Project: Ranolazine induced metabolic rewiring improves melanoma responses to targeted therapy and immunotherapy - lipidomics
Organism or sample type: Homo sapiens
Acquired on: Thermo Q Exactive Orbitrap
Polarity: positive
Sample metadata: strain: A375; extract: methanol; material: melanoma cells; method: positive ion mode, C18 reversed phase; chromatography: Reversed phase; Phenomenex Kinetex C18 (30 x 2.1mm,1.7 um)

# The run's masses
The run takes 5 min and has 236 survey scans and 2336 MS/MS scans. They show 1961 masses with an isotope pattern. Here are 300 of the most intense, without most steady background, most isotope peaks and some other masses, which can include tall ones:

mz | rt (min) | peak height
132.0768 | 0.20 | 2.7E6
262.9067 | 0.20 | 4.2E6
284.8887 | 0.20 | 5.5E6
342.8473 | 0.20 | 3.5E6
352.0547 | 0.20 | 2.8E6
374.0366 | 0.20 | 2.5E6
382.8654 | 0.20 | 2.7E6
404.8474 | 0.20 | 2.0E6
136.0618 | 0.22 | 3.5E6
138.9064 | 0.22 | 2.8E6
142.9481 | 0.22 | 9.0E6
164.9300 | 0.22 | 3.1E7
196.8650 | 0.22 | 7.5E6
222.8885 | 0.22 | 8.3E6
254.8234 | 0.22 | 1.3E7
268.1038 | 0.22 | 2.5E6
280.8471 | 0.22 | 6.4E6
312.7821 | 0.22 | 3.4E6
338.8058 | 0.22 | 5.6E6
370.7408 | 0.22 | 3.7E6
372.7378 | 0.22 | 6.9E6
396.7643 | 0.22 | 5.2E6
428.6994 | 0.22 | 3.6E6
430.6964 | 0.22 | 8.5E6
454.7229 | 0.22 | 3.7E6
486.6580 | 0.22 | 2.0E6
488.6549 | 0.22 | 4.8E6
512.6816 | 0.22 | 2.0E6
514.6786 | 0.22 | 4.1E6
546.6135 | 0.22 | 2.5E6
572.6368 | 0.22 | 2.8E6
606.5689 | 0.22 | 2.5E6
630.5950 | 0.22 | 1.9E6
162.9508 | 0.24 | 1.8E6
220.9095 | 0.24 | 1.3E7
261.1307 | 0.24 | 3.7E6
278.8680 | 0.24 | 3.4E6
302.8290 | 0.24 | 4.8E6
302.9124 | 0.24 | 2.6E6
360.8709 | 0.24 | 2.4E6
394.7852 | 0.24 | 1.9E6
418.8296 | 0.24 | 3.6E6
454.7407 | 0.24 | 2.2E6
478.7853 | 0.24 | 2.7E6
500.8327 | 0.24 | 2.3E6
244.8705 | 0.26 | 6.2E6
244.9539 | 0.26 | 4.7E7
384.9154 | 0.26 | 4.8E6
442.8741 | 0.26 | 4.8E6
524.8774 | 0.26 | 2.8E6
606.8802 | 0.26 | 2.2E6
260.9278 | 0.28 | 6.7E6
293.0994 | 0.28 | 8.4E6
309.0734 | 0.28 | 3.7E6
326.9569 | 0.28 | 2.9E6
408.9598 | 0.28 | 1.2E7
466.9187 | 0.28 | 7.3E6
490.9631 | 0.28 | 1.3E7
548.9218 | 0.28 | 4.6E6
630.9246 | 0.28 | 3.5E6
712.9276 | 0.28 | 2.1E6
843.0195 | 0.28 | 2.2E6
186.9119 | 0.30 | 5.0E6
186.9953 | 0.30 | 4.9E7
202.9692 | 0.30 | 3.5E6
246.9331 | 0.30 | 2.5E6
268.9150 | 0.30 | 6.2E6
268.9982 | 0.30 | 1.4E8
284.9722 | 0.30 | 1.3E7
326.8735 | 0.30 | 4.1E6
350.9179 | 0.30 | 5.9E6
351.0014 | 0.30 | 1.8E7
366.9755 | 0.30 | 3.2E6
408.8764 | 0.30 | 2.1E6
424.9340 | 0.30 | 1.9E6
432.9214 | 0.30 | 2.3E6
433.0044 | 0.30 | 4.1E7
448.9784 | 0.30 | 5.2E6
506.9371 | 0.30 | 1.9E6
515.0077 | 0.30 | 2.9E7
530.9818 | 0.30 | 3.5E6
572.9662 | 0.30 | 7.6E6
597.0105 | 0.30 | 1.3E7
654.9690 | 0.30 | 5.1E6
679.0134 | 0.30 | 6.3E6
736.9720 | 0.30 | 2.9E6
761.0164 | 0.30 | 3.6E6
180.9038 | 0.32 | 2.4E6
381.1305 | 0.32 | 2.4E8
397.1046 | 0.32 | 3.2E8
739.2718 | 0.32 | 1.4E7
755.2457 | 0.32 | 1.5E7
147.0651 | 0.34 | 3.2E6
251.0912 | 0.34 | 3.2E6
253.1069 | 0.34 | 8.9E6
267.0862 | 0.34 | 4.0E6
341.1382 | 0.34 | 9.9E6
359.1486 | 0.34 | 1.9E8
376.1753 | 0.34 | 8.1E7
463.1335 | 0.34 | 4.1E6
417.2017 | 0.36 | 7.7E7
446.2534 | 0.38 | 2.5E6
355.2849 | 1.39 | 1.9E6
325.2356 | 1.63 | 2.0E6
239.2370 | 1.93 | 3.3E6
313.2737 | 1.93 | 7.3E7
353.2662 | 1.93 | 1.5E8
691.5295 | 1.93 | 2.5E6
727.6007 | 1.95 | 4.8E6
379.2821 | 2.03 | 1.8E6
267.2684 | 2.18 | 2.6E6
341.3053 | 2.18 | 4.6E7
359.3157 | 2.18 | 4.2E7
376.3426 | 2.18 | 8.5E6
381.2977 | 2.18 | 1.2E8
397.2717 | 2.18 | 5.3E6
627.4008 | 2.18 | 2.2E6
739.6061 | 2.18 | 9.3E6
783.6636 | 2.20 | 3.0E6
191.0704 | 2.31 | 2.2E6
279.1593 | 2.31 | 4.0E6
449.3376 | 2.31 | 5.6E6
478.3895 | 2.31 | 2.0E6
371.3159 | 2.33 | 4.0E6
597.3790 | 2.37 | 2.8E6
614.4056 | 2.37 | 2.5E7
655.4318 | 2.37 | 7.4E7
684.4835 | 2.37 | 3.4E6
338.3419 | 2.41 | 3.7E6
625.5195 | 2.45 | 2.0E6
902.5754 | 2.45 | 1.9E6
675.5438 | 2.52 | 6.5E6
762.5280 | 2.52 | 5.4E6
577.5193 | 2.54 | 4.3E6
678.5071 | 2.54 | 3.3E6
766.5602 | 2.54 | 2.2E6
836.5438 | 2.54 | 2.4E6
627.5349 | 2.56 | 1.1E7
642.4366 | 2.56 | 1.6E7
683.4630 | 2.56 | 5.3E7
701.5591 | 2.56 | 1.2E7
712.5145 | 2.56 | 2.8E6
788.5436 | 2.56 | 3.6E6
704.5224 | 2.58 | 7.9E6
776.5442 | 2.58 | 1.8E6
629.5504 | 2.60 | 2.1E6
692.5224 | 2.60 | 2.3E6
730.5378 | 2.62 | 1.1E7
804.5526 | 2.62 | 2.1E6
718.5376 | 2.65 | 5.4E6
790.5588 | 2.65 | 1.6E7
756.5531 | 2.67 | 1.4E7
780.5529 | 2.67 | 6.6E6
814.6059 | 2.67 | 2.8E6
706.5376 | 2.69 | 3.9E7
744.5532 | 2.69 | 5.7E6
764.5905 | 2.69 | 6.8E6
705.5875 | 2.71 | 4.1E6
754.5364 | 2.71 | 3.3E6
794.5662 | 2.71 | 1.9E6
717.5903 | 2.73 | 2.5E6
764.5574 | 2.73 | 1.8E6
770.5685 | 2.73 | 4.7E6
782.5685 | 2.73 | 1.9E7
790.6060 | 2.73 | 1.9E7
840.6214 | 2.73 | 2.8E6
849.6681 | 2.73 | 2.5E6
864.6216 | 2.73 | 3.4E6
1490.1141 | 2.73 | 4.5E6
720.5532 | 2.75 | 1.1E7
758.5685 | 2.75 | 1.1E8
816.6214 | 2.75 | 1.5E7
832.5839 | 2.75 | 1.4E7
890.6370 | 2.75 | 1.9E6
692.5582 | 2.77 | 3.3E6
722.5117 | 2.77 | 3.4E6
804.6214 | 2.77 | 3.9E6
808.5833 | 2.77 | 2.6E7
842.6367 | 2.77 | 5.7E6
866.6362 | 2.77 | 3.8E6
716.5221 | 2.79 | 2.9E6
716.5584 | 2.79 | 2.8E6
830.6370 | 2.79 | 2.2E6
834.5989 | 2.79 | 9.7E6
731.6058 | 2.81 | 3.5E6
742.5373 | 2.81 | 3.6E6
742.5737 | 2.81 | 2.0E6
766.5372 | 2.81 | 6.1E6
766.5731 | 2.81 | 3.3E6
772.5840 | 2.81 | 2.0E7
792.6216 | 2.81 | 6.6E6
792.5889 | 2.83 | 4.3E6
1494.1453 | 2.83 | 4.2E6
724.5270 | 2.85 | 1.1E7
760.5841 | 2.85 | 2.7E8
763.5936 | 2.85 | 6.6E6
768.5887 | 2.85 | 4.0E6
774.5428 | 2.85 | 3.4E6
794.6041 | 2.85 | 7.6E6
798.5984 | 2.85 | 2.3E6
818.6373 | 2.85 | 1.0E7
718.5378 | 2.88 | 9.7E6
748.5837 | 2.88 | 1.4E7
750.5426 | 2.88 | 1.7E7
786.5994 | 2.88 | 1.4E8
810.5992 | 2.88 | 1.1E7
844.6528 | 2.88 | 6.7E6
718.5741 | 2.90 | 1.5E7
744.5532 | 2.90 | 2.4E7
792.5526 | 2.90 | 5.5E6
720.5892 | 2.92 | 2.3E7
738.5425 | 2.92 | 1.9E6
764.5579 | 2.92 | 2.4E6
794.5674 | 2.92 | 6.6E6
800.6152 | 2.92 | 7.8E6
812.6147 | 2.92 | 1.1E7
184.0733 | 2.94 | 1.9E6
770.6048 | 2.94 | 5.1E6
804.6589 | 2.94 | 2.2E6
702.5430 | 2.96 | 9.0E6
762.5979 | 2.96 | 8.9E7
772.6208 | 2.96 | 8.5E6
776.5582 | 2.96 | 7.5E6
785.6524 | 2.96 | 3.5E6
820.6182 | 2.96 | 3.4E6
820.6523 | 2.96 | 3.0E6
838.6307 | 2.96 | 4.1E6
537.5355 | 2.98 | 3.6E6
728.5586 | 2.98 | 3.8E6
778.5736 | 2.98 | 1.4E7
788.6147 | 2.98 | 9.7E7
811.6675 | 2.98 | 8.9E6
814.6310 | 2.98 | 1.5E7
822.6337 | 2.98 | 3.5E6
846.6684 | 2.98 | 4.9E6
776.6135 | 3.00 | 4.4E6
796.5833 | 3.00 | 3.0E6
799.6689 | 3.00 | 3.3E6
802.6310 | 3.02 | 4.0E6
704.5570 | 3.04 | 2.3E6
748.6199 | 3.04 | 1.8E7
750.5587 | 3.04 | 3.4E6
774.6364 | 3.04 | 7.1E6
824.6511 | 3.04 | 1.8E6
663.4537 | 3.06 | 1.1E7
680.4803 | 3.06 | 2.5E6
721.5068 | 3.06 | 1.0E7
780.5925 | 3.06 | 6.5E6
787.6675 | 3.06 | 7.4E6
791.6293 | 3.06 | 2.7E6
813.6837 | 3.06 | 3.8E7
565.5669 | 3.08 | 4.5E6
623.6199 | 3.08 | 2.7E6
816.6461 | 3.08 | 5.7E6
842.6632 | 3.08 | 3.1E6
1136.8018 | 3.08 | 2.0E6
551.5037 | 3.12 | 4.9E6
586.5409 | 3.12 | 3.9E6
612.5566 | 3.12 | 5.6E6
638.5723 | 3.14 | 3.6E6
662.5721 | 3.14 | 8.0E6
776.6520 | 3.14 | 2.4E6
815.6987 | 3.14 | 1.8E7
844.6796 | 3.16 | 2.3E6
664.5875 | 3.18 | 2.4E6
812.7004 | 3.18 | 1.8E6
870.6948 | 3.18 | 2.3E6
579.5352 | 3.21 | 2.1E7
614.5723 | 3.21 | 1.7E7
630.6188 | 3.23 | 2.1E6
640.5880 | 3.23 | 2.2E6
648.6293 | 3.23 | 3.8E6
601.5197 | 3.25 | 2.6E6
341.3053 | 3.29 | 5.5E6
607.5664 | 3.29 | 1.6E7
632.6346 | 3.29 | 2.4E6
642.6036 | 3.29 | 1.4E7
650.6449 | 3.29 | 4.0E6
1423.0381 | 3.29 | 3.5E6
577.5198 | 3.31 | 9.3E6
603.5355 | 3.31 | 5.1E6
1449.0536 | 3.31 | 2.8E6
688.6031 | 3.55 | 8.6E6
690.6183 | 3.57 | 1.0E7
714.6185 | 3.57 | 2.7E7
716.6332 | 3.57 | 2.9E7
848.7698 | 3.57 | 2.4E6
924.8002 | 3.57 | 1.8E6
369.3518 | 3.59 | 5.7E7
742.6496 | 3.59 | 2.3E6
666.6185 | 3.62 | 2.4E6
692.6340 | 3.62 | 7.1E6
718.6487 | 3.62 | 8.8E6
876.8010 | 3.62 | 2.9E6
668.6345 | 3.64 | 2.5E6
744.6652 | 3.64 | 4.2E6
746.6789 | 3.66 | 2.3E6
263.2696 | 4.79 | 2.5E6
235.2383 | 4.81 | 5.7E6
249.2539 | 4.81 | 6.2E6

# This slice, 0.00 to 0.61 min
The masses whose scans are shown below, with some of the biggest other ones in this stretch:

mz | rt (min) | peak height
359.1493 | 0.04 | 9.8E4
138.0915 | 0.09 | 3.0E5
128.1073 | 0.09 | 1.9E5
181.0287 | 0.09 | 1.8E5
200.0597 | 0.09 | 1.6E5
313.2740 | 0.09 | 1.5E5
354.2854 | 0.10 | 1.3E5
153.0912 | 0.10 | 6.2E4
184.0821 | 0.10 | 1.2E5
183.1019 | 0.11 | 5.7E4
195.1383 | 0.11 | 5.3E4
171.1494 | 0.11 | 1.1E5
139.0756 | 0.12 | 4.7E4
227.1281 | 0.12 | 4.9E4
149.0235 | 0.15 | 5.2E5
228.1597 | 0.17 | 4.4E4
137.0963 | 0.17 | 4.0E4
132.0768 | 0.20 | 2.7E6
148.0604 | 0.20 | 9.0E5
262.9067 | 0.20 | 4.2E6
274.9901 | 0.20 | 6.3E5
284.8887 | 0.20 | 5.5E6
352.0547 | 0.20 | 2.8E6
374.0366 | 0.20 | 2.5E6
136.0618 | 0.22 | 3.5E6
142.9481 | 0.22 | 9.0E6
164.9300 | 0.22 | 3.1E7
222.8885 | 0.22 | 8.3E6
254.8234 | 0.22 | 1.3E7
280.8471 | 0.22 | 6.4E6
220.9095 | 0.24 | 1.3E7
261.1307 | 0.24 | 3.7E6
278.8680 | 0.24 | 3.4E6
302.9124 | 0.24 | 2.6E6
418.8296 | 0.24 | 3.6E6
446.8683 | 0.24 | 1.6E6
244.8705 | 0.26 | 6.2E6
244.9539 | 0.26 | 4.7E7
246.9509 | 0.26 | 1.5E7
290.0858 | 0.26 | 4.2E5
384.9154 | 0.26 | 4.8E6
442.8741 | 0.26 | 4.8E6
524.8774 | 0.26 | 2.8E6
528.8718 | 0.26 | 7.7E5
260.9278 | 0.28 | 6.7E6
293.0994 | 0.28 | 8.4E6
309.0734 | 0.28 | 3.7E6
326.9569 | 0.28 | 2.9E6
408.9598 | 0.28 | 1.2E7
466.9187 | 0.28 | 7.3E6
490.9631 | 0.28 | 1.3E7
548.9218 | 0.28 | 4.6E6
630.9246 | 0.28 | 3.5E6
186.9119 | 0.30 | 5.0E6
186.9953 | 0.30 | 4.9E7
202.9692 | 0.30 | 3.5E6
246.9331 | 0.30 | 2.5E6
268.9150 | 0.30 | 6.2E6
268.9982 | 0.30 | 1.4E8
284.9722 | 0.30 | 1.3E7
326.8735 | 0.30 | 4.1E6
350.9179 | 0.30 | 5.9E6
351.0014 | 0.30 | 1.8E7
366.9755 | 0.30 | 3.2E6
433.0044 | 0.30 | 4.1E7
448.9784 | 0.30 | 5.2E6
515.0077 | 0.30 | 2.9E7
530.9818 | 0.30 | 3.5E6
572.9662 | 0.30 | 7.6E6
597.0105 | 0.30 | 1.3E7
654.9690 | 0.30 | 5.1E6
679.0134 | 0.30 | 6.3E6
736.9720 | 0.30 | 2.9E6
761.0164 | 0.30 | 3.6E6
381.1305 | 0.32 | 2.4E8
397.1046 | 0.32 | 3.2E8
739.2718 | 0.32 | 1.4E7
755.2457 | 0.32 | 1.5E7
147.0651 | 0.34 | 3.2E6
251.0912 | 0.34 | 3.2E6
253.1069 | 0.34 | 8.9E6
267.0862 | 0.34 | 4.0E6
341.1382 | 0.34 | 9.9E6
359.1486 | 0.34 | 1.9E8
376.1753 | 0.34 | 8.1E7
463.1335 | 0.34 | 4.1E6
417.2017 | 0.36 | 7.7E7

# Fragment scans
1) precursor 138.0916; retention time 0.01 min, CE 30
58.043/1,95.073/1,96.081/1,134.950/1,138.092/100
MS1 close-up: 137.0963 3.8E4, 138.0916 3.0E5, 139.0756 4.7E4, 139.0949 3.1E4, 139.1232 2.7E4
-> Likely formula C8H11NO ([M+H]+, ion C8H12NO+).
Candidates for C8H11NO [M+H]+, with the chance of each: 2-Acetyl-1-ethylpyrrole, CCn1cccc1C(C)=O, p=0.34; other, p=0.66
Fragment ions: m/z 138.092 C8H12NO+ precursor; m/z 96.081 C6H10N+

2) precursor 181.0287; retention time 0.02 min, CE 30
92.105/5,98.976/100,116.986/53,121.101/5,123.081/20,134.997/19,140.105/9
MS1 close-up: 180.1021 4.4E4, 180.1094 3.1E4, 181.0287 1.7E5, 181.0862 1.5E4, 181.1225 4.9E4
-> Reads as inorganic or metal-containing ion.

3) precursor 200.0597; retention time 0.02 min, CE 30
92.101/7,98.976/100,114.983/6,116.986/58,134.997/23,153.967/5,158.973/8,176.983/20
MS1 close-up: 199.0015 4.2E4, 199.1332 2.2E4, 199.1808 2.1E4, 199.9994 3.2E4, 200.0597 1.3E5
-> Likely calcium adduct ion: CaC7H14NO3+.

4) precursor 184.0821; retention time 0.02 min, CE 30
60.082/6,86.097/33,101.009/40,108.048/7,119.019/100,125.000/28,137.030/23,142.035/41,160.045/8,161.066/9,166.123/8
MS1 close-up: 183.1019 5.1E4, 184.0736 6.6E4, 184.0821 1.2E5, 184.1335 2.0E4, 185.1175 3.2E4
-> Mass differences fit C3H6 to 142.035. The spectrum may be mixed.

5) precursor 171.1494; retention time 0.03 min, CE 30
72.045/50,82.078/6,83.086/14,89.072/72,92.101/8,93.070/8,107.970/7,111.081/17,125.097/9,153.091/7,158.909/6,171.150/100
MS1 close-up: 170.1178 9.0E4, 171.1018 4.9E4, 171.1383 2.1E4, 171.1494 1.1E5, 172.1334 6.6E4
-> [M+H]+ of C9H18N2O; best candidate, uncertain: 3-Cyclohexyl-1,1-dimethylurea, CN(C)C(=O)NC1CCCCC1.
Candidates for C9H18N2O [M+H]+, with the chance of each: 3-Cyclohexyl-1,1-dimethylurea, CN(C)C(=O)NC1CCCCC1, p=0.63; other, p=0.37
Fragment ions: m/z 171.150 C9H19N2O+ precursor; m/z 125.097 C8H13O+; m/z 111.081 C7H11O+; m/z 93.070 C7H9+; m/z 89.072 C3H9N2O+; m/z 83.086 C6H11+; m/z 72.045 C3H6NO+

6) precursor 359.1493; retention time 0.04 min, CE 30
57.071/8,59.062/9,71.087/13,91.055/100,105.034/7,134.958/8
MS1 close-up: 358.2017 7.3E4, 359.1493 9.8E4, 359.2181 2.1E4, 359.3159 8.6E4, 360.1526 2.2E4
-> Best ion formula, uncertain: C20H23O6+. The spectrum may be mixed.
Candidates for C20H22O6 [M+H]+, with the chance of each: OCC(O)C1OC(c2ccccc2)OC2COC(c3ccccc3)OC21, p=0.10; OC1C(OCc2ccccc2)OC2COC(c3ccccc3)OC2C1O, p=0.07; other, p=0.83
Fragment ions: m/z 105.034 C7H5O+; m/z 91.055 C7H7+; m/z 71.087 C5H11+; m/z 57.071 C4H9+

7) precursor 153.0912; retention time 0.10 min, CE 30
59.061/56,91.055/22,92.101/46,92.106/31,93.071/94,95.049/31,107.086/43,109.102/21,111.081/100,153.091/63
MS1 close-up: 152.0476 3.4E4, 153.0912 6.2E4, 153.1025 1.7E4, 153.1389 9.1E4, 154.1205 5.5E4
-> Composition C9H13O2+; not identified further.
Fragment ions: m/z 153.091 C9H13O2+ precursor; m/z 111.081 C7H11O+; m/z 109.102 C8H13+; m/z 107.086 C8H11+; m/z 95.049 C6H7O+; m/z 93.071 C7H9+; m/z 91.055 C7H7+

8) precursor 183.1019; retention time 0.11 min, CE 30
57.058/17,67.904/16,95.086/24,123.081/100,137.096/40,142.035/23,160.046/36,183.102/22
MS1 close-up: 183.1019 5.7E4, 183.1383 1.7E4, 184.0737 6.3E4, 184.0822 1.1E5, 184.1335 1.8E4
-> Composition C10H15O3+; not identified further.
Fragment ions: m/z 183.102 C10H15O3+ precursor; m/z 137.096 C9H13O+; m/z 123.081 C8H11O+; m/z 95.086 C7H11+

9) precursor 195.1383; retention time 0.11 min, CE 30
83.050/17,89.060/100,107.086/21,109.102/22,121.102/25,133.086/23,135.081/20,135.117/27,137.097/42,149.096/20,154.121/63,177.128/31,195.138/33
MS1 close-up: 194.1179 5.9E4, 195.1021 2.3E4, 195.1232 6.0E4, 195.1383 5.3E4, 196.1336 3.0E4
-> Likely formula C12H18O2 ([M+H]+, ion C12H19O2+).
Fragment ions: m/z 195.138 C12H19O2+ precursor; m/z 177.128 C12H17O+; m/z 137.097 C9H13O+; m/z 135.117 C10H15+; m/z 135.081 C9H11O+; m/z 121.102 C9H13+; m/z 109.102 C8H13+; m/z 107.086 C8H11+; m/z 83.050 C5H7O+

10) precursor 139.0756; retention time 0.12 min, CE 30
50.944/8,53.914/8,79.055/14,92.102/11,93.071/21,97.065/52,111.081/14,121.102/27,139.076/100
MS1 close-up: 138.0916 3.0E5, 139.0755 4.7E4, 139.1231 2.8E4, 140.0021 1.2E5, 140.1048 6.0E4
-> Composition C8H11O2+; not identified further.
Candidates for C8H10O2 [M+H]+, with the chance of each: 2-Acetyl-3,5-dimethylfuran, CC(=O)c1oc(C)cc1C, p=0.04; 3-Acetyl-2,5-dimethylfuran, CC(=O)c1cc(C)oc1C, p=0.04; 1-(4,5-dimethylfuran-2-yl)ethanone, CC(=O)c1cc(C)c(C)o1, p=0.04; [(E)-hex-2-en-4-ynyl] acetate, CC#CC=CCOC(C)=O, p=0.03; other, p=0.85
Fragment ions: m/z 139.076 C8H11O2+ precursor; m/z 111.081 C7H11O+; m/z 97.065 C6H9O+; m/z 93.071 C7H9+; m/z 79.055 C6H7+

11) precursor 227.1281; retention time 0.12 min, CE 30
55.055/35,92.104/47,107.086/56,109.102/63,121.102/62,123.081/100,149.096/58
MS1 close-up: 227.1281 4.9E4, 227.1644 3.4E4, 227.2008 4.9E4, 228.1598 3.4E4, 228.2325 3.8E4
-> Composition C12H19O4+; not identified further.
Fragment ions: m/z 149.096 C10H13O+; m/z 123.081 C8H11O+; m/z 121.102 C9H13+; m/z 109.102 C8H13+; m/z 107.086 C8H11+; m/z 55.055 C4H7+

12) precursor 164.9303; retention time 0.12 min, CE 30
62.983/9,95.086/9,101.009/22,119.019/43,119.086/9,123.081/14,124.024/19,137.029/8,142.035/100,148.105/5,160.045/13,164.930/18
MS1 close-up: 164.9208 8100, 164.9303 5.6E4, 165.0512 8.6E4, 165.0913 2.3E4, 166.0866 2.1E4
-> No annotation. The spectrum may be mixed.

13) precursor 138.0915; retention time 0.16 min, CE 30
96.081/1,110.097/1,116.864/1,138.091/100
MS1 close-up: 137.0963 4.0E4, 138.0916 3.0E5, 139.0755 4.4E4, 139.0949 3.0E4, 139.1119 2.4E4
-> Composition C8H12NO+; not identified further.
Candidates for C8H11NO [M+H]+, with the chance of each: 2-isocyanato-1-methyl-1-prop-1-en-2-ylcyclopropane, C=C(C)C1(C)CC1N=C=O, p=0.11; 7-ethenyl-4-azaspiro[2.4]heptan-5-one, C=CC1CC(=O)NC12CC2, p=0.05; 4-ethenyl-1-prop-2-enylazetidin-2-one, C=CCN1C(=O)CC1C=C, p=0.05; other, p=0.79
Fragment ions: m/z 138.091 C8H12NO+ precursor; m/z 110.097 C7H12N+; m/z 96.081 C6H10N+

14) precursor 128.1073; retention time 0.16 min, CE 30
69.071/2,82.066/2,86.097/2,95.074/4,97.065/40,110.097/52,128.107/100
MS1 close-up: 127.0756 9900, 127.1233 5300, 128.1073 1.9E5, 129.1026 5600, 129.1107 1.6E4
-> Composition C7H14NO+; not identified further.
Fragment ions: m/z 128.107 C7H14NO+ precursor; m/z 110.097 C7H12N+; m/z 97.065 C6H9O+; m/z 86.097 C5H12N+; m/z 82.066 C5H8N+; m/z 69.071 C5H9+

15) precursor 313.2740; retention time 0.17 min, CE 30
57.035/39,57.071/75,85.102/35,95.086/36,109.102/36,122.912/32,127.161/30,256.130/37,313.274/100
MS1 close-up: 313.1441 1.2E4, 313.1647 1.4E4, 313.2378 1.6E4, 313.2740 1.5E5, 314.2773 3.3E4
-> Composition C19H37O3+; not identified further.
Fragment ions: m/z 313.274 C19H37O3+ precursor; m/z 109.102 C8H13+; m/z 95.086 C7H11+; m/z 85.102 C6H13+; m/z 57.071 C4H9+; m/z 57.035 C3H5O+

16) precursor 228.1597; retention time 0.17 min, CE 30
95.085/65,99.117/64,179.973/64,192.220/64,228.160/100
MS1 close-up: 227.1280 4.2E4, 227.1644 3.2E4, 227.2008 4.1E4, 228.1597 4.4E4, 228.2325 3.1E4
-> Best ion formula, uncertain: C12H22NO3+. The spectrum may be mixed.
Fragment ions: m/z 228.160 C12H22NO3+ precursor; m/z 99.117 C7H15+; m/z 95.085 C7H11+

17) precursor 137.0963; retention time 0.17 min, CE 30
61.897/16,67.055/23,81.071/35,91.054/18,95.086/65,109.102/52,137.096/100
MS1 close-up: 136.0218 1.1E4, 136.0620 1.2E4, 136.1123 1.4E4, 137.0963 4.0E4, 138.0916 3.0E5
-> Composition C9H13O+; not identified further.
Candidates for C9H12O [M+H]+, with the chance of each: 4-Ethyl-2-methylphenol, CCc1ccc(O)c(C)c1, p=0.05; 2-Ethyl-6-methylphenol, CCc1cccc(C)c1O, p=0.04; Cc1ccc(C(C)O)cc1, p=0.04; 2-Ethyl-4-methylphenol, CCc1cc(C)ccc1O, p=0.03; other, p=0.84
Fragment ions: m/z 137.096 C9H13O+ precursor; m/z 109.102 C8H13+; m/z 95.086 C7H11+; m/z 91.054 C7H7+; m/z 81.071 C6H9+; m/z 67.055 C5H7+

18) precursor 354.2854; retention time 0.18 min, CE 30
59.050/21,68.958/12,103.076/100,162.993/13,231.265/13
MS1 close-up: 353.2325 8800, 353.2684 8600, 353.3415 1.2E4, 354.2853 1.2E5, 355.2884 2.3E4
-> Best ion formula, uncertain: C17H40NO6+. Likely class: Organooxygen compounds. A better scan would help confirm this.
Candidates for C17H36O6 [M+NH4]+, with the chance of each: CCCCCCOCCOCCOCCOCCOCCOC, p=0.14; other, p=0.86
Fragment ions: m/z 103.076 C5H11O2+; m/z 59.050 C3H7O+

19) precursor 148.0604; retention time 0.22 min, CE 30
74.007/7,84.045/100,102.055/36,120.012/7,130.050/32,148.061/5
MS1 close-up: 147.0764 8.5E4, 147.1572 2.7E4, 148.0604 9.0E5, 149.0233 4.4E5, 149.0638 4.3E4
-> [M+H]+, C5H9NO4, NC(CCC(=O)O)C(=O)O, glutamic acid [level 2].
Fragment ions: m/z 148.061 C5H10NO4+ precursor; m/z 130.050 C5H8NO3+; m/z 102.055 C4H8NO2+; m/z 84.045 C4H6NO+

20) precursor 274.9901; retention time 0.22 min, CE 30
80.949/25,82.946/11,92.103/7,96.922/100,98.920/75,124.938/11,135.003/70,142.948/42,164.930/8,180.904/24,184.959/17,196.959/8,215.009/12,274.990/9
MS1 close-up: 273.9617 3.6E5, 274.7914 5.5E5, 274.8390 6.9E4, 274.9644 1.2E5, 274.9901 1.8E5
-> Reads as inorganic or metal-containing ion. The spectrum may be mixed.

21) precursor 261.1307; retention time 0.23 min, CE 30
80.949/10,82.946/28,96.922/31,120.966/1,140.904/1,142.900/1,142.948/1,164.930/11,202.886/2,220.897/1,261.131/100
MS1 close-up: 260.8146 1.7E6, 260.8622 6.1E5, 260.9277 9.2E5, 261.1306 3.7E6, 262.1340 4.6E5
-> Reads as inorganic or metal-containing ion.

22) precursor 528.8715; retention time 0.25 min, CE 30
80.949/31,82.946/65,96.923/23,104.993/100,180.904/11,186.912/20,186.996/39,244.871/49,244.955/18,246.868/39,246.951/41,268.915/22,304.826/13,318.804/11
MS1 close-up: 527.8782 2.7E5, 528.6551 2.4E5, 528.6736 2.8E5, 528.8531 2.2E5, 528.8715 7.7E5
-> Reads as inorganic or metal-containing ion. The spectrum may be mixed.

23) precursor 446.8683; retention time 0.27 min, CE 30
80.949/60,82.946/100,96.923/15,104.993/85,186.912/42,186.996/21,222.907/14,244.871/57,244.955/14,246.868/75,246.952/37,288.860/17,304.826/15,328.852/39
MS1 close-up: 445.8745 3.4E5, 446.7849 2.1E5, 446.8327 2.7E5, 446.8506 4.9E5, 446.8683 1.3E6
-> Reads as inorganic or metal-containing ion.

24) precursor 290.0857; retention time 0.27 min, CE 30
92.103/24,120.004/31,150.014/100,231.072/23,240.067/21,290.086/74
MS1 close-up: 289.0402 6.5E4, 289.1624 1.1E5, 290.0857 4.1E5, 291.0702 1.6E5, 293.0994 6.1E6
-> Not annotated.

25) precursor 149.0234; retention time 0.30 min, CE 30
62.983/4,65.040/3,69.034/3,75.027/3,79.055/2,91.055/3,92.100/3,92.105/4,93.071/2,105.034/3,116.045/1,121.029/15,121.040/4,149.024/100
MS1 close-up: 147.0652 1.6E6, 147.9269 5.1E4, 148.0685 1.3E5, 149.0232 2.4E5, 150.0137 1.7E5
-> Composition C8H5O3+; not identified further.

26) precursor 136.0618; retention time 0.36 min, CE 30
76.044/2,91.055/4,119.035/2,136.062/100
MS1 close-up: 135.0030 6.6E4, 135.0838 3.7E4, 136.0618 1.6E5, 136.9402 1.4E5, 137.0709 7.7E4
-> Composition C5H6N5+; not identified further.

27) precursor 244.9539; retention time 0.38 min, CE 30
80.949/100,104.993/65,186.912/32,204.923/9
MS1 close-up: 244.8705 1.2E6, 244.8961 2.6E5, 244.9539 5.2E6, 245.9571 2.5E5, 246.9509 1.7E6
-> Reads as inorganic or metal-containing ion.

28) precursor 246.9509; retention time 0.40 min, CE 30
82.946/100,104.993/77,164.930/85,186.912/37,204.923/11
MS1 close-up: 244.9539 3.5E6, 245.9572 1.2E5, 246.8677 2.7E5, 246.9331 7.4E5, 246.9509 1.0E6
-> Reads as inorganic or metal-containing ion. The spectrum may be mixed.

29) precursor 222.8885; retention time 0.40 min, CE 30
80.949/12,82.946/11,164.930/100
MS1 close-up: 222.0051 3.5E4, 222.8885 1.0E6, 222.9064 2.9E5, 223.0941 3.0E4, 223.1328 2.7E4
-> Reads as inorganic or metal-containing ion.

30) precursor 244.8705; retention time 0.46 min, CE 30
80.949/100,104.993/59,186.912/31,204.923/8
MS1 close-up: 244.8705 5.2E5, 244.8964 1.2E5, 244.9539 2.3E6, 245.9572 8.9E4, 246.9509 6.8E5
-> Reads as inorganic or metal-containing ion. The spectrum may be mixed.

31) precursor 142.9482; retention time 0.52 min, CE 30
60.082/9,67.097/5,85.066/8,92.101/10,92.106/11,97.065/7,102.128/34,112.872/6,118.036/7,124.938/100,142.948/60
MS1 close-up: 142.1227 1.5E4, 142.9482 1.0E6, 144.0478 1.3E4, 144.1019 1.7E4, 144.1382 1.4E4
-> Mass differences fit H2O to 124.938.

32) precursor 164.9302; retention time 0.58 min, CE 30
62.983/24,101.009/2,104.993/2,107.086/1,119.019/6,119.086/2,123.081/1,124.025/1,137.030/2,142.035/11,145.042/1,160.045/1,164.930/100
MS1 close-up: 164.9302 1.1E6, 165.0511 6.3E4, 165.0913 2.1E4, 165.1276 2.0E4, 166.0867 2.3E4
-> Unknown.

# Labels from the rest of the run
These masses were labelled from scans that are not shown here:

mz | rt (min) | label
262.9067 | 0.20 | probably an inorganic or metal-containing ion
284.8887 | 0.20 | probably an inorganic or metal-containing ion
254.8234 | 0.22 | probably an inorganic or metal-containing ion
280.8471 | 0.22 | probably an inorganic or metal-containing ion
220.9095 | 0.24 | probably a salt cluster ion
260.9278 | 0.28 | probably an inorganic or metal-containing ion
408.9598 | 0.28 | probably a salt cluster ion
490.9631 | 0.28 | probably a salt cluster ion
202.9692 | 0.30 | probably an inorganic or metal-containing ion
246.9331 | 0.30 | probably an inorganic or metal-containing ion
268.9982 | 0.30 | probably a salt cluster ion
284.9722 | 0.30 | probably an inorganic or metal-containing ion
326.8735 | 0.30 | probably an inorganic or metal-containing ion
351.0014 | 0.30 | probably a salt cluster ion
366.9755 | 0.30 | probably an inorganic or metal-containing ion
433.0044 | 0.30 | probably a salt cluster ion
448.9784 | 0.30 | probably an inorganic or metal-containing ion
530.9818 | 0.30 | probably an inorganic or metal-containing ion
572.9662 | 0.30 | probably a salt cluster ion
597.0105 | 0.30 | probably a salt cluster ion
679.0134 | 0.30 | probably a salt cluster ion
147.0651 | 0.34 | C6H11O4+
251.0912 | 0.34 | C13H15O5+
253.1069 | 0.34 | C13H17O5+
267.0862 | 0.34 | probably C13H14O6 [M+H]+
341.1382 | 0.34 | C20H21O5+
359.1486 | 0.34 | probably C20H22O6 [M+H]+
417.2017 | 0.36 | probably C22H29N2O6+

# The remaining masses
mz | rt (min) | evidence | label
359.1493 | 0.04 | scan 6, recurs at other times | tentatively C20H23O6+ (the spectrum may be mixed) (perhaps background, or a peak's tail)
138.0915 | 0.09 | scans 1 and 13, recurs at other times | probably C8H11NO [M+H]+ (perhaps background, or a peak's tail)
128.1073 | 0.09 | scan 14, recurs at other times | C7H14NO+ (perhaps background, or a peak's tail)
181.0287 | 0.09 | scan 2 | probably an inorganic or metal-containing ion
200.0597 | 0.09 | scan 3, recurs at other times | probably a calcium adduct ion (perhaps background, or a peak's tail)
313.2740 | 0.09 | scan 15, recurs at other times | C19H37O3+ (perhaps background, or a peak's tail)
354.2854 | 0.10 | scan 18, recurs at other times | tentatively C17H40NO6+ (perhaps background, or a peak's tail)
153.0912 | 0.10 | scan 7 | C9H13O2+
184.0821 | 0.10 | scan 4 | no label
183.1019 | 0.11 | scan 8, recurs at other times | C10H15O3+ (perhaps background, or a peak's tail)
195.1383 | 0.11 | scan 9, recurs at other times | probably C12H18O2 [M+H]+ (perhaps background, or a peak's tail)
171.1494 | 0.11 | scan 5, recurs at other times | tentatively 3-Cyclohexyl-1,1-dimethylurea, C9H18N2O [M+H]+ (perhaps background, or a peak's tail)
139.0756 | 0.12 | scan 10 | C8H11O2+
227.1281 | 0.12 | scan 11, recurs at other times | C12H19O4+ (perhaps background, or a peak's tail)
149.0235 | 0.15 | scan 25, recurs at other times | probably C8H5O3+ (perhaps background, or a peak's tail)
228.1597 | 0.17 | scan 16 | tentatively C12H22NO3+ (the spectrum may be mixed)
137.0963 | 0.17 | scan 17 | C9H13O+
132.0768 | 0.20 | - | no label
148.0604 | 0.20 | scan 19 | putatively glutamic acid, C5H9NO4 [M+H]+
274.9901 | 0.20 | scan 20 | probably an inorganic or metal-containing ion
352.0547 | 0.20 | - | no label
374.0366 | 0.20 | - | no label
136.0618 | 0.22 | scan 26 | probably C5H6N5+
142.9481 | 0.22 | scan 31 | no label
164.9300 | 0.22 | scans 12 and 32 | no label
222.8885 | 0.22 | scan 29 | probably an inorganic or metal-containing ion
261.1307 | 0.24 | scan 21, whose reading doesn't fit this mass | no label
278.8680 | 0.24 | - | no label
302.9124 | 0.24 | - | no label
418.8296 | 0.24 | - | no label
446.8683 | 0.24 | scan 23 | probably an inorganic or metal-containing ion
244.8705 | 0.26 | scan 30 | probably an inorganic or metal-containing ion
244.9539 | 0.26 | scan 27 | probably an inorganic or metal-containing ion
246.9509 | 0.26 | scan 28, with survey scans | probably an isotope peak of 244.9539
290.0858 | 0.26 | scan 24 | no label
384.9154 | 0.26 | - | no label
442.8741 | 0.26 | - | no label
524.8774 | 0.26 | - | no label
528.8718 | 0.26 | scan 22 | probably an inorganic or metal-containing ion
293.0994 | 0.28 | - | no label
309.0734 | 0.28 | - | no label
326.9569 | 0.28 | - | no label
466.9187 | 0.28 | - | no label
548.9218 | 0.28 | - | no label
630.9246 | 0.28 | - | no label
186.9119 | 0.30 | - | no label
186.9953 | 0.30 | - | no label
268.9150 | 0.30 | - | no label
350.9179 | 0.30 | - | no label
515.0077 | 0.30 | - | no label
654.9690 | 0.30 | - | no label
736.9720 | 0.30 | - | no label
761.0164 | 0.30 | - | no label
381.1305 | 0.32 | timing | probably [M+Na]+ of the molecule that gives 359.1486 (C20H22O6)
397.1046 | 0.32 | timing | probably [M+K]+ of the molecule that gives 359.1486 (C20H22O6)
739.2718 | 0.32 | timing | probably [2M+Na]+ of the molecule that gives 359.1486 (C20H22O6)
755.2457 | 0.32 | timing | probably [2M+K]+ of the molecule that gives 359.1486 (C20H22O6)
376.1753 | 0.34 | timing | probably [M+NH4]+ of the molecule that gives 359.1486 (C20H22O6)
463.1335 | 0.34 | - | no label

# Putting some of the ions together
- At 0.34 min, 6 masses probably come from one molecule, C20H22O6: 359.1486 [M+H]+, 381.1305 [M+Na]+, 376.1753 [M+NH4]+, 397.1046 [M+K]+, 739.2718 [2M+Na]+ and 755.2457 [2M+K]+.